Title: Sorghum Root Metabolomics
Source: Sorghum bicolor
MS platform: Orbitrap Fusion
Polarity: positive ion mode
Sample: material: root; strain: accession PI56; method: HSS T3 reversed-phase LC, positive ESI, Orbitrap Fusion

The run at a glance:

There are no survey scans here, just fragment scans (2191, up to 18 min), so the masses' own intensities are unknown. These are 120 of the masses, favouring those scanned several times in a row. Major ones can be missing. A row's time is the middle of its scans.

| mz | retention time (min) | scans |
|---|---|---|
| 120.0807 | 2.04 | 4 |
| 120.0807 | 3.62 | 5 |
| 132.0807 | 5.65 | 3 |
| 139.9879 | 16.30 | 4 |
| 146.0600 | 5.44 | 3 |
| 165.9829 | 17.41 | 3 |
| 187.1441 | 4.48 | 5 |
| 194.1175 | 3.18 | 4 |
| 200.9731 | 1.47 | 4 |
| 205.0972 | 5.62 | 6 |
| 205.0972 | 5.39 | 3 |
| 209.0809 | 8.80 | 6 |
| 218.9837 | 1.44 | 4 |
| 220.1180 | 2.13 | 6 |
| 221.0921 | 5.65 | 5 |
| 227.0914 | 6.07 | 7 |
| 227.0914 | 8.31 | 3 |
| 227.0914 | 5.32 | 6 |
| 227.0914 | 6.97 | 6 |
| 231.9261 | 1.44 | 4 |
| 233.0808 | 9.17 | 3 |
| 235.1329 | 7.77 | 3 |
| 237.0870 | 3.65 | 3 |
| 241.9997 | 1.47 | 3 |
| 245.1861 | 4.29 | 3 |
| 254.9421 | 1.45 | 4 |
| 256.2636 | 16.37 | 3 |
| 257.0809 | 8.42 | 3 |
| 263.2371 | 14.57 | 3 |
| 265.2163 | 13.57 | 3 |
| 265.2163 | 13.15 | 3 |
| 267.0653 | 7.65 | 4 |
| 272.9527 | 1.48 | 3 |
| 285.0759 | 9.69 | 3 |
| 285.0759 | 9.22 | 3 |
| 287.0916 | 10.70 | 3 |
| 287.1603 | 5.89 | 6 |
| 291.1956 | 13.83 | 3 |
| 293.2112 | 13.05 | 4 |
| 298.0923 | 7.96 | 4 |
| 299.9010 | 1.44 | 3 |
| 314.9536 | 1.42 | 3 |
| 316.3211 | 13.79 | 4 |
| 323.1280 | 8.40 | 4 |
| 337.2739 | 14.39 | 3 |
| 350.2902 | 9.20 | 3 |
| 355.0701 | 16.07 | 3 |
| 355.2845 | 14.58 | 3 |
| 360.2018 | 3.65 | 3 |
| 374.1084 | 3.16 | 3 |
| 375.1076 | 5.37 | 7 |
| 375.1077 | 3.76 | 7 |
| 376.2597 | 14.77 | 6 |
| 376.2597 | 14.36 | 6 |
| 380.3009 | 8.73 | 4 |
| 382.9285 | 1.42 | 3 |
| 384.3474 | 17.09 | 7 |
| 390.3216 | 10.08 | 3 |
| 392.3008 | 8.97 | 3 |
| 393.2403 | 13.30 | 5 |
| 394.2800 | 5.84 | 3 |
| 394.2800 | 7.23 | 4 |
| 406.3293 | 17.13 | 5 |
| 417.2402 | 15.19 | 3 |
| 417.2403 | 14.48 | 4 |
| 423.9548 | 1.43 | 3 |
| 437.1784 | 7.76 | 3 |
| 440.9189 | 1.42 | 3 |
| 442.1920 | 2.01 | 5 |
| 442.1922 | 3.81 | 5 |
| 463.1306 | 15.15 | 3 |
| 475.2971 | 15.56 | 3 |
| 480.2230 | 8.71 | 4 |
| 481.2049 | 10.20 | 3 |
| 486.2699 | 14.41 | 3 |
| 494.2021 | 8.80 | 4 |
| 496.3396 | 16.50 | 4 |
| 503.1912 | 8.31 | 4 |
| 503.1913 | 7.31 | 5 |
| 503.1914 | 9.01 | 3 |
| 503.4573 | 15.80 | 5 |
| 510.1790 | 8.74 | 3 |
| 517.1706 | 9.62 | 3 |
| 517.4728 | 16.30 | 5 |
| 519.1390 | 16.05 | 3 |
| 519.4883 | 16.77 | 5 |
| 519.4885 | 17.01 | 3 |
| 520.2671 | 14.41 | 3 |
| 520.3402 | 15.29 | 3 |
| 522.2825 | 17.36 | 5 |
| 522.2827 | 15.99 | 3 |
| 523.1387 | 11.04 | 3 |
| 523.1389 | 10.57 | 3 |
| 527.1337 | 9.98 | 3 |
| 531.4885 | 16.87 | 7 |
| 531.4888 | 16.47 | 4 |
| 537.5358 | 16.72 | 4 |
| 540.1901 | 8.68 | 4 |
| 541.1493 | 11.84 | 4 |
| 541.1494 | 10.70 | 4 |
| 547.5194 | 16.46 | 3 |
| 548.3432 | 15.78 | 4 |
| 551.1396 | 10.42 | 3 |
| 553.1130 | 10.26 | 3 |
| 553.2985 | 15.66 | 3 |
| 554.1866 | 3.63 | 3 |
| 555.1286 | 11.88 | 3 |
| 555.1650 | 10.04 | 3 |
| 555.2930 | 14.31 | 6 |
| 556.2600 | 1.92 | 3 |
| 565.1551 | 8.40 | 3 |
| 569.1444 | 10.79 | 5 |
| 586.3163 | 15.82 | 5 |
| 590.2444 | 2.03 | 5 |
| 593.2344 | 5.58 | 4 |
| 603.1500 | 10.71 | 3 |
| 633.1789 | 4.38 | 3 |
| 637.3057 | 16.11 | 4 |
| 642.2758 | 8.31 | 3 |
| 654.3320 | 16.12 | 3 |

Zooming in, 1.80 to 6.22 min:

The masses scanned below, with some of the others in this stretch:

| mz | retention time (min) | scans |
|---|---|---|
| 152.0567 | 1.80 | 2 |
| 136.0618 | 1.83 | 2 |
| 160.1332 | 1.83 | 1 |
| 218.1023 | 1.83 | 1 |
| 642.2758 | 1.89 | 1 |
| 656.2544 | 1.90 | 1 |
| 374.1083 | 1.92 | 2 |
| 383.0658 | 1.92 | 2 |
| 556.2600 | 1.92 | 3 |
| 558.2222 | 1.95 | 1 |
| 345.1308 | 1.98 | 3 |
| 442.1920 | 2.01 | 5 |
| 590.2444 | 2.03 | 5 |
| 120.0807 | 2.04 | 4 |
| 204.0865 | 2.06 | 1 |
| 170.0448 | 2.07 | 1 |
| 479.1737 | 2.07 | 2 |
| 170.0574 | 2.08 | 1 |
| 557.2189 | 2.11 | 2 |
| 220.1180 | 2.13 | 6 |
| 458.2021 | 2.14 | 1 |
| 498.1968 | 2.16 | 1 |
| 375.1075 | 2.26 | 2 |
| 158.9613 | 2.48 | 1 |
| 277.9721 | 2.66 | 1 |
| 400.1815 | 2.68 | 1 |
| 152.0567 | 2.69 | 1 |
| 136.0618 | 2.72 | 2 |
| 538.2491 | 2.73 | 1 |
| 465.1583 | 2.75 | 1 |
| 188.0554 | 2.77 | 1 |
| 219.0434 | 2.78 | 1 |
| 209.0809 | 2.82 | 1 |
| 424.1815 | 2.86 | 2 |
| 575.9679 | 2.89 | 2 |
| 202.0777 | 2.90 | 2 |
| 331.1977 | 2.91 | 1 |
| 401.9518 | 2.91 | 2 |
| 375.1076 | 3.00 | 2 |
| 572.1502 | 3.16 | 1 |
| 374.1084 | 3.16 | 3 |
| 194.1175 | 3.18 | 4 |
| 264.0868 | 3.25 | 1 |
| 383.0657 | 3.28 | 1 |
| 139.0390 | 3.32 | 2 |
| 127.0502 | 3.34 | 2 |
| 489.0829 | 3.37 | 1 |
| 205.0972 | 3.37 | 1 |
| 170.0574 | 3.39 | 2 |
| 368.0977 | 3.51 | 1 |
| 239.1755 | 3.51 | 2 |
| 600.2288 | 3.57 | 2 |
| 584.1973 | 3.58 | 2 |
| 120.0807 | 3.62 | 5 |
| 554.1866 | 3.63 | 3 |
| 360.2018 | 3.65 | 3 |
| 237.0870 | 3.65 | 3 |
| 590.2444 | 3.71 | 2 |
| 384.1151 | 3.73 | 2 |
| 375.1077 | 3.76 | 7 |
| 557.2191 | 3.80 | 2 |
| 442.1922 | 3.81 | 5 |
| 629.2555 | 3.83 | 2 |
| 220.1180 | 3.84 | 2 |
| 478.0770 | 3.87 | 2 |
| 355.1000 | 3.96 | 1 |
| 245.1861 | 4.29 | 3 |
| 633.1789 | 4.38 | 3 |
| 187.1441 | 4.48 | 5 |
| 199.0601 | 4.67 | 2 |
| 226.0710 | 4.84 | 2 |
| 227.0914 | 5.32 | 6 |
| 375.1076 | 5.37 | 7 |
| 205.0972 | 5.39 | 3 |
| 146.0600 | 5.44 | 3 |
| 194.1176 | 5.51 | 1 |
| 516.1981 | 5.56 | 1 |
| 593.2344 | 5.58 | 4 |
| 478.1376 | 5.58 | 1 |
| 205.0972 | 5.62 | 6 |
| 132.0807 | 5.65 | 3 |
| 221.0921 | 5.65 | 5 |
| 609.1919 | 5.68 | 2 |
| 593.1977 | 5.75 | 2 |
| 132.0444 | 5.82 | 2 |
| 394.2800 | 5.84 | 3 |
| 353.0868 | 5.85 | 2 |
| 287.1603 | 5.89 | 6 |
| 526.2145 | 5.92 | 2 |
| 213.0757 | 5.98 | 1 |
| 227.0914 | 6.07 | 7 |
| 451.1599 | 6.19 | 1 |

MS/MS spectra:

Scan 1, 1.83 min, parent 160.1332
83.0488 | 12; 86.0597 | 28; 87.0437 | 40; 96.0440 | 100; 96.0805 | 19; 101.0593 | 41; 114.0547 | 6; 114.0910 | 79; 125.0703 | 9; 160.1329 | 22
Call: Ion formula C8H18NO2+; adduct and structure open.
Fragment ions:
  160.1329 C8H18NO2+ precursor
  114.0910 C6H12NO+ (C2H6O lost)
  101.0593 C5H9O2+ (C3H9N lost)
  96.0805 C6H10N+
  87.0437 C4H7O2+ (C4H11N lost)
  86.0597 C4H8NO+ (C4H10O lost)
  83.0488 C5H7O+

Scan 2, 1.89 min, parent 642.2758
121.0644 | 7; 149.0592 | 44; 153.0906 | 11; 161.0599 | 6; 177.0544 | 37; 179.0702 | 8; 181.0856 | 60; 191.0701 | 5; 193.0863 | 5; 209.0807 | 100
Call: C30H44NO14+; most likely C30H40O14 as [M+NH4]+. No structure assigned.
Fragment ions:
  209.0807 C11H13O4+
  193.0863 C11H13O3+
  191.0701 C11H11O3+
  181.0856 C10H13O3+
  179.0702 C10H11O3+
  177.0544 C10H9O3+
  161.0599 C10H9O2+
  153.0906 C9H13O2+
  149.0592 C9H9O2+
  121.0644 C8H9O+

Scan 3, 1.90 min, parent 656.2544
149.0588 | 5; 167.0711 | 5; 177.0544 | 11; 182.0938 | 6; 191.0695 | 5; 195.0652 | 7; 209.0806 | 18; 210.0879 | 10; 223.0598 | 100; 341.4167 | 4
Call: Ion formula probably C30H42NO15+.
Fragment ions:
  223.0598 C11H11O5+
  210.0879 C11H14O4+•
  209.0806 C11H13O4+
  195.0652 C10H11O4+
  191.0695 C11H11O3+
  177.0544 C10H9O3+
  149.0588 C9H9O2+

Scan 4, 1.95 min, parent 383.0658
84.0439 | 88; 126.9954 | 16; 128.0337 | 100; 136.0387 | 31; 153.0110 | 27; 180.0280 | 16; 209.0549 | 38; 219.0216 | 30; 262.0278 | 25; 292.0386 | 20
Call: Tentative formulas, best first: C14H15N4O7S+, score 0.65. The first would be C14H14N4O7S as [M+H]+. If C14H15N4O7S+: assigned product ions: 292.0386 C12H10N3O4S+, 262.0278 C11H8N3O3S+, 219.0216 C10H7N2O2S+, 209.0549 C9H9N2O4+, 180.0280 C8H6NO4+, 153.0110 C6H5N2OS+, 136.0387 C7H6NO2+, 128.0337 C5H6NO3+, 126.9954 C4H3N2OS+, 84.0439 C4H6NO+. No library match.

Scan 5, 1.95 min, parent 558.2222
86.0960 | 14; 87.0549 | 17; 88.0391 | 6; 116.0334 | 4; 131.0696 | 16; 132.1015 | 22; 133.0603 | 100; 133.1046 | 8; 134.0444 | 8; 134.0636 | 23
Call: By mass alone: 132.1015 C6H14NO2+, 131.0696 C6H11O3+, 88.0391 C3H6NO2+, 87.0549 C3H7N2O+, 86.0960 C5H12N+. Formula: undetermined. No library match.

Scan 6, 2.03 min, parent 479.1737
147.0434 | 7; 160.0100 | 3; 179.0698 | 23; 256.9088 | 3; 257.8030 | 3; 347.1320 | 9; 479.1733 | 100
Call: Ion formula probably C18H32NaO13+. A better scan would help confirm this.
Fragment ions:
  479.1733 C18H32NaO13+ precursor
  347.1320 C15H23O9+
  179.0698 C10H11O3+
  147.0434 C9H7O2+

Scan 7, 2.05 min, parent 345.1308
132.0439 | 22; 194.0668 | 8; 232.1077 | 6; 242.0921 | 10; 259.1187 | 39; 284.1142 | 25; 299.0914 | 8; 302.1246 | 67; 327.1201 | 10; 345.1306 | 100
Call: Reads as calcium adduct ion (CaC11H26N2O6Na+).

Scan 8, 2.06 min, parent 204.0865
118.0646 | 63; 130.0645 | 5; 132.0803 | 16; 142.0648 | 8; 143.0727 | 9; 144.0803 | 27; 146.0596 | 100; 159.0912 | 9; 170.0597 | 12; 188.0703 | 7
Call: Ion formula probably C8H14NO5+. This spectrum alone may not be enough to confirm it. Some main peaks are unassigned, so the spectrum may be mixed.

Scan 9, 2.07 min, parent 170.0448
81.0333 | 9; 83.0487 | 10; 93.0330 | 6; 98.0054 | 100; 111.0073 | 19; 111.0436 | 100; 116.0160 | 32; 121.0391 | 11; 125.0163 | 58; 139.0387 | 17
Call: Ion formula C7H8NO4+; adduct and structure open. Some main peaks are unassigned, so the spectrum may be mixed.

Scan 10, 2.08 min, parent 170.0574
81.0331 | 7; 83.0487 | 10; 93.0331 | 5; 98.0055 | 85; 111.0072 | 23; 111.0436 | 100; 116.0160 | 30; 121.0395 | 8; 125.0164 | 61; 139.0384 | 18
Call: By mass alone: 139.0384 C7H7O3+, 111.0436 C6H7O2+, 111.0072 C5H3O3+, 93.0331 C6H5O+, 81.0331 C5H5O+. Formula: undetermined. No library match.

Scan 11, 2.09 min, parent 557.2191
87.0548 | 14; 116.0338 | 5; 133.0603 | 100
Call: By mass alone: 116.0338 C4H6NO3+, 87.0548 C3H7N2O+. Formula: undetermined. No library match.

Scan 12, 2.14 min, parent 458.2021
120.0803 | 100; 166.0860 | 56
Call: Ion formula probably C21H32NO10+.
Fragment ions:
  166.0860 C9H12NO2+
  120.0803 C8H10N+

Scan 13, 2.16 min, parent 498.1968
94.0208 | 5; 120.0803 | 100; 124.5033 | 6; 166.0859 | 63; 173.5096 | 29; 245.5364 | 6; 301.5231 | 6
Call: Ion formula probably C23H32NO11+.
Fragment ions:
  166.0859 C9H12NO2+
  120.0803 C8H10N+

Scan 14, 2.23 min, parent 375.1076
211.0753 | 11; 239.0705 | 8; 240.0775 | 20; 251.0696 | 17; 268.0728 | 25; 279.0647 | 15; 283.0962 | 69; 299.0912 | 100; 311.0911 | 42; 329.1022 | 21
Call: C19H19O8+; most likely C19H18O8 as [M+H]+. No structure assigned.
Fragment ions:
  311.0911 C18H15O5+ (CH2O2 + H2O lost)
  299.0912 C17H15O5+ (C2H4O3 lost)
  283.0962 C17H15O4+ (C2H4O4 lost)
  279.0647 C17H11O4+
  268.0728 C16H12O4+•
  251.0696 C16H11O3+ (C3H8O5 lost)
  240.0775 C15H12O3+•
  239.0705 C15H11O3+ (C4H8O5 lost)
  211.0753 C14H11O2+ (C5H8O6 lost)
Candidates for C19H18O8 [M+H]+, with the chance of each:
  0.16 COc1cc(C2Oc3c(OC)cc(C(=O)C(=O)O)cc3C2CO)ccc1O (in silico)
  0.84 not listed

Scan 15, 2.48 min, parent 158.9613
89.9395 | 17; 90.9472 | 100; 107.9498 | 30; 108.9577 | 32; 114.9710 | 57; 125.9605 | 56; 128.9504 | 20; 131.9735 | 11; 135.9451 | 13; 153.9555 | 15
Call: Likely salt cluster ion.

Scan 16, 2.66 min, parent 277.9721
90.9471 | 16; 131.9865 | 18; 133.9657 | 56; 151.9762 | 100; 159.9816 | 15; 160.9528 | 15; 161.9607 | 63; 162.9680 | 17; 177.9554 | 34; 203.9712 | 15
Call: Likely inorganic or metal-containing ion.

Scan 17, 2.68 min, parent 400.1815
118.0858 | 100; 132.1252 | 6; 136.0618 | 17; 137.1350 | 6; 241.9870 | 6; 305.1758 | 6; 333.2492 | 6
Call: By mass alone: 118.0858 C5H12NO2+. Tentative formulas, best first: C15H30NO11+, score 0.09. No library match.

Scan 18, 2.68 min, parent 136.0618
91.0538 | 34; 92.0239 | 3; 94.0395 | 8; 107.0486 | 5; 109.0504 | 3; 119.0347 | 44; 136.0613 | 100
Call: Ion formula C5H6N5+; adduct and structure open. Likely class: Imidazopyrimidines.
Fragment ions:
  136.0613 C5H6N5+ precursor
  119.0347 C5H3N4+ (NH3 lost)
  109.0504 C4H5N4+ (HCN lost)
  94.0395 C4H4N3+ (CH2N2 lost)
  92.0239 C4H2N3+ (CH4N2 lost)

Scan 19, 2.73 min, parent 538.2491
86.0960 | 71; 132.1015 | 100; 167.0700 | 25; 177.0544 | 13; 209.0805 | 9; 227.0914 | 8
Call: Ion formula probably C23H40NO13+.
Fragment ions:
  227.0914 C11H15O5+
  209.0805 C11H13O4+
  177.0544 C10H9O3+
  167.0700 C9H11O3+
  132.1015 C6H14NO2+
  86.0960 C5H12N+

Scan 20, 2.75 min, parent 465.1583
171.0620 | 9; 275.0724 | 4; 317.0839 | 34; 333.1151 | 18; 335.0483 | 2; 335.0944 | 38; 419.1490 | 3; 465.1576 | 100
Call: C17H30NaO13+; most likely C17H30O13 as [M+Na]+. No structure assigned.
Fragment ions:
  465.1576 C17H30NaO13+ precursor
  335.0944 C11H20NaO10+ (C6H10O3 lost)
  333.1151 C12H22NaO9+ (C5H8O4 lost)
  317.0839 C11H18NaO9+ (C6H12O4 lost)
  275.0724 C9H16NaO8+ (C8H14O5 lost)
  171.0620 C6H12NaO4+

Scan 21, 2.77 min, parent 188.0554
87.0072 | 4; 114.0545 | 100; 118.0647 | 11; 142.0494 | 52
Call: C7H10NO5+; most likely C7H9NO5 as [M+H]+. No structure assigned. Likely class: Carboxylic acids and derivatives.
Fragment ions:
  142.0494 C6H8NO3+ (CH2O2 lost)
  114.0545 C5H8NO2+ (C2H2O3 lost)
  87.0072 C3H3O3+ (C4H7NO2 lost)

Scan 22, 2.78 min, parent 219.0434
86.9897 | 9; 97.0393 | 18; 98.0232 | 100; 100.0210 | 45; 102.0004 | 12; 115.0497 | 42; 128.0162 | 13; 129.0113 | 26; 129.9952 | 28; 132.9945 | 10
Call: Ion formula C7H11N2O4S+; adduct and structure open. Likely class: Carboxylic acids and derivatives.
Fragment ions:
  132.9945 C4H5O3S+ (C3H6N2O lost)
  129.9952 C4H4NO2S+ (C3H7NO2 lost)
  129.0113 C4H5N2OS+ (C3H6O3 lost)
  128.0162 C5H6NOS+ (C2H5NO3 lost)
  115.0497 C4H7N2O2+ (C3H4O2S lost)
  102.0004 C3H4NOS+ (C4H7NO3 lost)
  100.0210 C4H6NS+ (C3H5NO4 lost)
  98.0232 C4H4NO2+ (C3H7NO2S lost)
  97.0393 C4H5N2O+ (C3H6O3S lost)
  86.9897 C3H3OS+ (C4H8N2O3 lost)

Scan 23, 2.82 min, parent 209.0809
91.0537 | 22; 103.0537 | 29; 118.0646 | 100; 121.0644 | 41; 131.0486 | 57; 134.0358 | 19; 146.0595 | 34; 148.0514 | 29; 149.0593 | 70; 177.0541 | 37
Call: Ion formula C11H13O4+; adduct and structure open. Possibly formed in the source.
Fragment ions:
  177.0541 C10H9O3+ (CH4O lost)
  149.0593 C9H9O2+ (C2H4O2 lost)
  148.0514 C9H8O2+•
  134.0358 C8H6O2+•
  131.0486 C9H7O+ (C2H6O3 lost)
  121.0644 C8H9O+ (C3H4O3 lost)
  103.0537 C8H7+ (C3H6O4 lost)
  91.0537 C7H7+ (C4H6O4 lost)

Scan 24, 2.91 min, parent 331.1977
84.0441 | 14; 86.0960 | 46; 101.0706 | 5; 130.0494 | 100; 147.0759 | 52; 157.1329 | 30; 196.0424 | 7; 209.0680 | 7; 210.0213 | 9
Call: C14H27N4O5+; most likely C14H26N4O5 as [M+H]+. No structure assigned. Likely class: Polypeptides.
Fragment ions:
  157.1329 C8H17N2O+ (C6H10N2O4 lost)
  147.0759 C5H11N2O3+ (C9H16N2O2 lost)
  130.0494 C5H8NO3+
  101.0706 C4H9N2O+
  86.0960 C5H12N+
  84.0441 C4H6NO+
Candidates for C14H26N4O5 [M+H]+, with the chance of each:
  0.25 Ala-Leu-Gln, CC(C)CC(NC(=O)C(C)N)C(=O)NC(CCC(N)=O)C(=O)O
  0.11 Ala-Ile-Gln, CCC(C)C(NC(=O)C(C)N)C(=O)NC(CCC(N)=O)C(=O)O
  0.64 not listed

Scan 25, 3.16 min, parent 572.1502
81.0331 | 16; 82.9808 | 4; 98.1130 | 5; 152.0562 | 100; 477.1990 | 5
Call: Ion formula probably C20H27N7O11P+.
Fragment ions:
  152.0562 C5H6N5O+
  81.0331 C5H5O+
Candidates for C20H26N7O11P [M+H]+, with the chance of each:
  0.27 Cc1cn(C2CC(OP(=O)(O)OCC3OC(n4cnc5c(=O)[nH]c(N)nc54)CC3O)C(CO)O2)c(=O)[nH]c1=O
  0.09 Cc1cn(C2CC(CO)C(OP(=O)(O)OCC3OC(n4cnc5c(=O)[nH]c(N)nc54)CC3O)O2)c(=O)[nH]c1=O
  0.04 Cc1cn(C2CC(O)C(COP(=O)(O)OC3CC(n4cnc5c(=O)[nH]c(N)nc54)OC3CO)O2)c(=O)[nH]c1=O
  0.60 not listed

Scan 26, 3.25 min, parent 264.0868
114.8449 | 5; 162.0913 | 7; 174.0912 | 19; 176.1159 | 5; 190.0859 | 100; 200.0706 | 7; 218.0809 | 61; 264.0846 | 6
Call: C13H14NO5+; most likely C13H13NO5 as [M+H]+. No structure assigned.
Fragment ions:
  264.0846 C13H14NO5+ precursor
  218.0809 C12H12NO3+ (CH2O2 lost)
  200.0706 C12H10NO2+ (CH2O2 + H2O lost)
  190.0859 C11H12NO2+ (C2H2O3 lost)
  174.0912 C11H12NO+ (C2H2O4 lost)
  162.0913 C10H12NO+ (C3H2O4 lost)

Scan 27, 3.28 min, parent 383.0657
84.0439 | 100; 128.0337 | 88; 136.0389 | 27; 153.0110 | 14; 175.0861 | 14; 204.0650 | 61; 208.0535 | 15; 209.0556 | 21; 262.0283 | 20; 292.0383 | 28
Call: By mass alone: 128.0337 C5H6NO3+, 84.0439 C4H6NO+. Possible markers: 84.0439 (glutamate or glutamine fragment). Formula: undetermined. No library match.

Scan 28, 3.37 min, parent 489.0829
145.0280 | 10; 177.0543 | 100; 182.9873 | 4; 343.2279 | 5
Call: Tentative formulas, best first: C21H22NaO10S+, score 0.12. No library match.

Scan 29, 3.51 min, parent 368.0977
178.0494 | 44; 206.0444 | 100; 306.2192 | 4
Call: Ion formula probably C16H18NO9+.
Fragment ions:
  206.0444 C10H8NO4+ (C6H10O5 lost)
  178.0494 C9H8NO3+ (C7H10O6 lost)

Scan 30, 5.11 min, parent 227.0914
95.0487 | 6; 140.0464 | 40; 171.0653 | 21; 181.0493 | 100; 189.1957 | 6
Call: Tentatively COc1cc(C(=O)CCO)cc(OC)c1O or a related isomer (C11H14O5, [M+H]+). Likely class: Organooxygen compounds.
Fragment ions:
  181.0493 C9H9O4+ (C2H6O lost)
  171.0653 C8H11O4+ (C3H4O lost)
  140.0464 C7H8O3+•
  95.0487 C6H7O+ (C5H8O4 lost)
Candidates for C11H14O5 [M+H]+, with the chance of each:
  0.30 COc1cc(C(=O)CCO)cc(OC)c1O
  0.04 3-hydroxy-1-(3-hydroxy-4,5-dimethoxyphenyl)propan-1-one, COc1cc(C(=O)CCO)cc(O)c1OC
  0.66 not listed

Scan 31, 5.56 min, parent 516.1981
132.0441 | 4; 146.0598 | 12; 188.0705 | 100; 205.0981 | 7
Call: Tentative formulas, best first: C28H31NNaO7+, score 0.13. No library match.

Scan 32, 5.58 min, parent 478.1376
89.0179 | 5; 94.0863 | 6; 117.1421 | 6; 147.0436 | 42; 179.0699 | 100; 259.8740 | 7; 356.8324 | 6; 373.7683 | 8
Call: Tentative formulas, best first: C19H28NO11S+, score 0.59. The first would be C19H24O11S as [M+NH4]+. If C19H28NO11S+: assigned product ions: 179.0699 C10H11O3+, 147.0436 C9H7O2+. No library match.

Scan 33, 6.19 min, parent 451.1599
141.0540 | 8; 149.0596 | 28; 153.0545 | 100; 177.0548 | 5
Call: C22H27O10+; most likely C22H26O10 as [M+H]+. No structure assigned. Likely class: Flavonoids.
Fragment ions:
  177.0548 C10H9O3+
  153.0545 C8H9O3+
  149.0596 C9H9O2+
  141.0540 C7H9O3+

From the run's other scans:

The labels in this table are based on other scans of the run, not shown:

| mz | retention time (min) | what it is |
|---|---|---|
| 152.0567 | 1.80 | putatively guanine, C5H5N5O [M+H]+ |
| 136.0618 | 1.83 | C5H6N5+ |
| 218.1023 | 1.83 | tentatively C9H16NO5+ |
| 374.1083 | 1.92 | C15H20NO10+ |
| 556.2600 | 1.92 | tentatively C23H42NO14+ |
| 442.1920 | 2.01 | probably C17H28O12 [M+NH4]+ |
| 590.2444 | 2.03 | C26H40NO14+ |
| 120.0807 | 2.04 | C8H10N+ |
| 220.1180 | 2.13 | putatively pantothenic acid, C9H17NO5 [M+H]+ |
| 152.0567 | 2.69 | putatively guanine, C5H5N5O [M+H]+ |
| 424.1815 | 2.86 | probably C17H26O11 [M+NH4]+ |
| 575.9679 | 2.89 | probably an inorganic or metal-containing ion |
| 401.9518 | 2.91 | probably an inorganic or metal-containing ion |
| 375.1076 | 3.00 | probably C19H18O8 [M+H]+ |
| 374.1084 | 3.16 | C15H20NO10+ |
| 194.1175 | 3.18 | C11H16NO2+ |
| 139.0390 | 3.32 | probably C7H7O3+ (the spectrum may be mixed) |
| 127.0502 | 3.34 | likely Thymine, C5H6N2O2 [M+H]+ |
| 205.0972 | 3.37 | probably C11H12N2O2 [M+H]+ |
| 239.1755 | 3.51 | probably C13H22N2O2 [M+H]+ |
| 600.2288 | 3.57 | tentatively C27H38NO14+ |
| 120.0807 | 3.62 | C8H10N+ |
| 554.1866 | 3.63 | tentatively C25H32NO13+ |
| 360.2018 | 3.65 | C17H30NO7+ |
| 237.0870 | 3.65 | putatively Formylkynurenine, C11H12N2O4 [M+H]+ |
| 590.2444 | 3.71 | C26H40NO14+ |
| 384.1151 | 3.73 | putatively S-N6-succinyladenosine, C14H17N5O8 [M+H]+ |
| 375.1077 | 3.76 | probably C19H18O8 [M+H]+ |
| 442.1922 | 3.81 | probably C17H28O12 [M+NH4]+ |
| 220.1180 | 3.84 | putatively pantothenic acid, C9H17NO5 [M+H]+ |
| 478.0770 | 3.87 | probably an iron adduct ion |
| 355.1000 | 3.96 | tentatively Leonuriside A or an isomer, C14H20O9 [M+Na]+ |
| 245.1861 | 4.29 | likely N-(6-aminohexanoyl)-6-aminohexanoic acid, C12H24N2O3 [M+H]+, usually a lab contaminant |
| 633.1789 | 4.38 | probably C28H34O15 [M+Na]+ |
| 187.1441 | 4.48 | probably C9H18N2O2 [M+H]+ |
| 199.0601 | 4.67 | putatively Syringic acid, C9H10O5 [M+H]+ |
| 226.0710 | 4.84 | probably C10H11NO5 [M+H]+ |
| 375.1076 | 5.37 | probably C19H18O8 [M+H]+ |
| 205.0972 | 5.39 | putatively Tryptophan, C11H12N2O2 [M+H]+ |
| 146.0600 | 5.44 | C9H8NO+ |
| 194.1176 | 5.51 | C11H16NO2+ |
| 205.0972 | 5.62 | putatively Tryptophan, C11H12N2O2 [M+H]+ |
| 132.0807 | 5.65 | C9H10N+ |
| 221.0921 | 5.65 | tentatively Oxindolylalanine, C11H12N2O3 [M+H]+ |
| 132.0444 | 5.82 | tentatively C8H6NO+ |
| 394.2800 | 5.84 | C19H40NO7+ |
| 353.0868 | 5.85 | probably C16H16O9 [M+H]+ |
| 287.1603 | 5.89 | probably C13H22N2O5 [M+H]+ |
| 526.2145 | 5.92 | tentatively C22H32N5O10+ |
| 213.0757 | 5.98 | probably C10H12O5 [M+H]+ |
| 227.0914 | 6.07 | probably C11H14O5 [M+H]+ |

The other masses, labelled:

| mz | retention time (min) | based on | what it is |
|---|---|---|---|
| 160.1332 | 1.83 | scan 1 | C8H18NO2+ |
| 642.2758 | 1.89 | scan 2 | probably C30H40O14 [M+NH4]+ |
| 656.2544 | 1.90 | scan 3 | tentatively C30H42NO15+ |
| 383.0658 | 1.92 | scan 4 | unknown |
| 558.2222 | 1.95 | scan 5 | unknown |
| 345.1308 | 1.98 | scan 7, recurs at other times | probably a calcium adduct ion (perhaps background, or a peak's tail) |
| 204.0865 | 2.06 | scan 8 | tentatively C8H14NO5+ (the spectrum may be mixed) |
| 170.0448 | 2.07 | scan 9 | probably C7H8NO4+ (the spectrum may be mixed) |
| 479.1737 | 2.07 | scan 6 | tentatively C18H32NaO13+ |
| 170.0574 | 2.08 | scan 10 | unknown |
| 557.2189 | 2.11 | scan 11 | unknown |
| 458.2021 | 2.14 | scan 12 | tentatively C21H32NO10+ |
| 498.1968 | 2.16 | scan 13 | tentatively C23H32NO11+ |
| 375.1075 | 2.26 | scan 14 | probably C19H18O8 [M+H]+ |
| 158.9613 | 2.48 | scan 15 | probably a salt cluster ion |
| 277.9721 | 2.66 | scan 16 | probably an inorganic or metal-containing ion |
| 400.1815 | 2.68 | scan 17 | unknown |
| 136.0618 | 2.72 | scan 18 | C5H6N5+ |
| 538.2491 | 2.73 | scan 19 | tentatively C23H40NO13+ |
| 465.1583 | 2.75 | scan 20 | probably C17H30O13 [M+Na]+ |
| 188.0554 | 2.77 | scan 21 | probably C7H9NO5 [M+H]+ |
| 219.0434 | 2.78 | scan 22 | C7H11N2O4S+ |
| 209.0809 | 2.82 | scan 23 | C11H13O4+ |
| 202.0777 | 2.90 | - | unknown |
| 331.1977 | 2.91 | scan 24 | probably C14H26N4O5 [M+H]+ |
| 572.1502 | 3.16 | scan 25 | tentatively C20H27N7O11P+ |
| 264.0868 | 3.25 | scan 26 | probably C13H13NO5 [M+H]+ |
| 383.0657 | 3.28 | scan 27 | unknown |
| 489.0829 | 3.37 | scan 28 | unknown |
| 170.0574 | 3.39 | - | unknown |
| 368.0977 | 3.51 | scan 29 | tentatively C16H18NO9+ |
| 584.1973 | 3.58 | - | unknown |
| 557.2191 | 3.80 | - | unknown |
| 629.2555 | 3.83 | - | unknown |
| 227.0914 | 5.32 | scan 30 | tentatively COc1cc(C(=O)CCO)cc(OC)c1O or an isomer, C11H14O5 [M+H]+ |
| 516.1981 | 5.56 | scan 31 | unknown |
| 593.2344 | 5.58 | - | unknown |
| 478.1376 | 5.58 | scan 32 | unknown |
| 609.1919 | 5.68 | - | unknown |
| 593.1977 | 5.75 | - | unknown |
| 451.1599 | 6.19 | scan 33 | probably C22H26O10 [M+H]+ |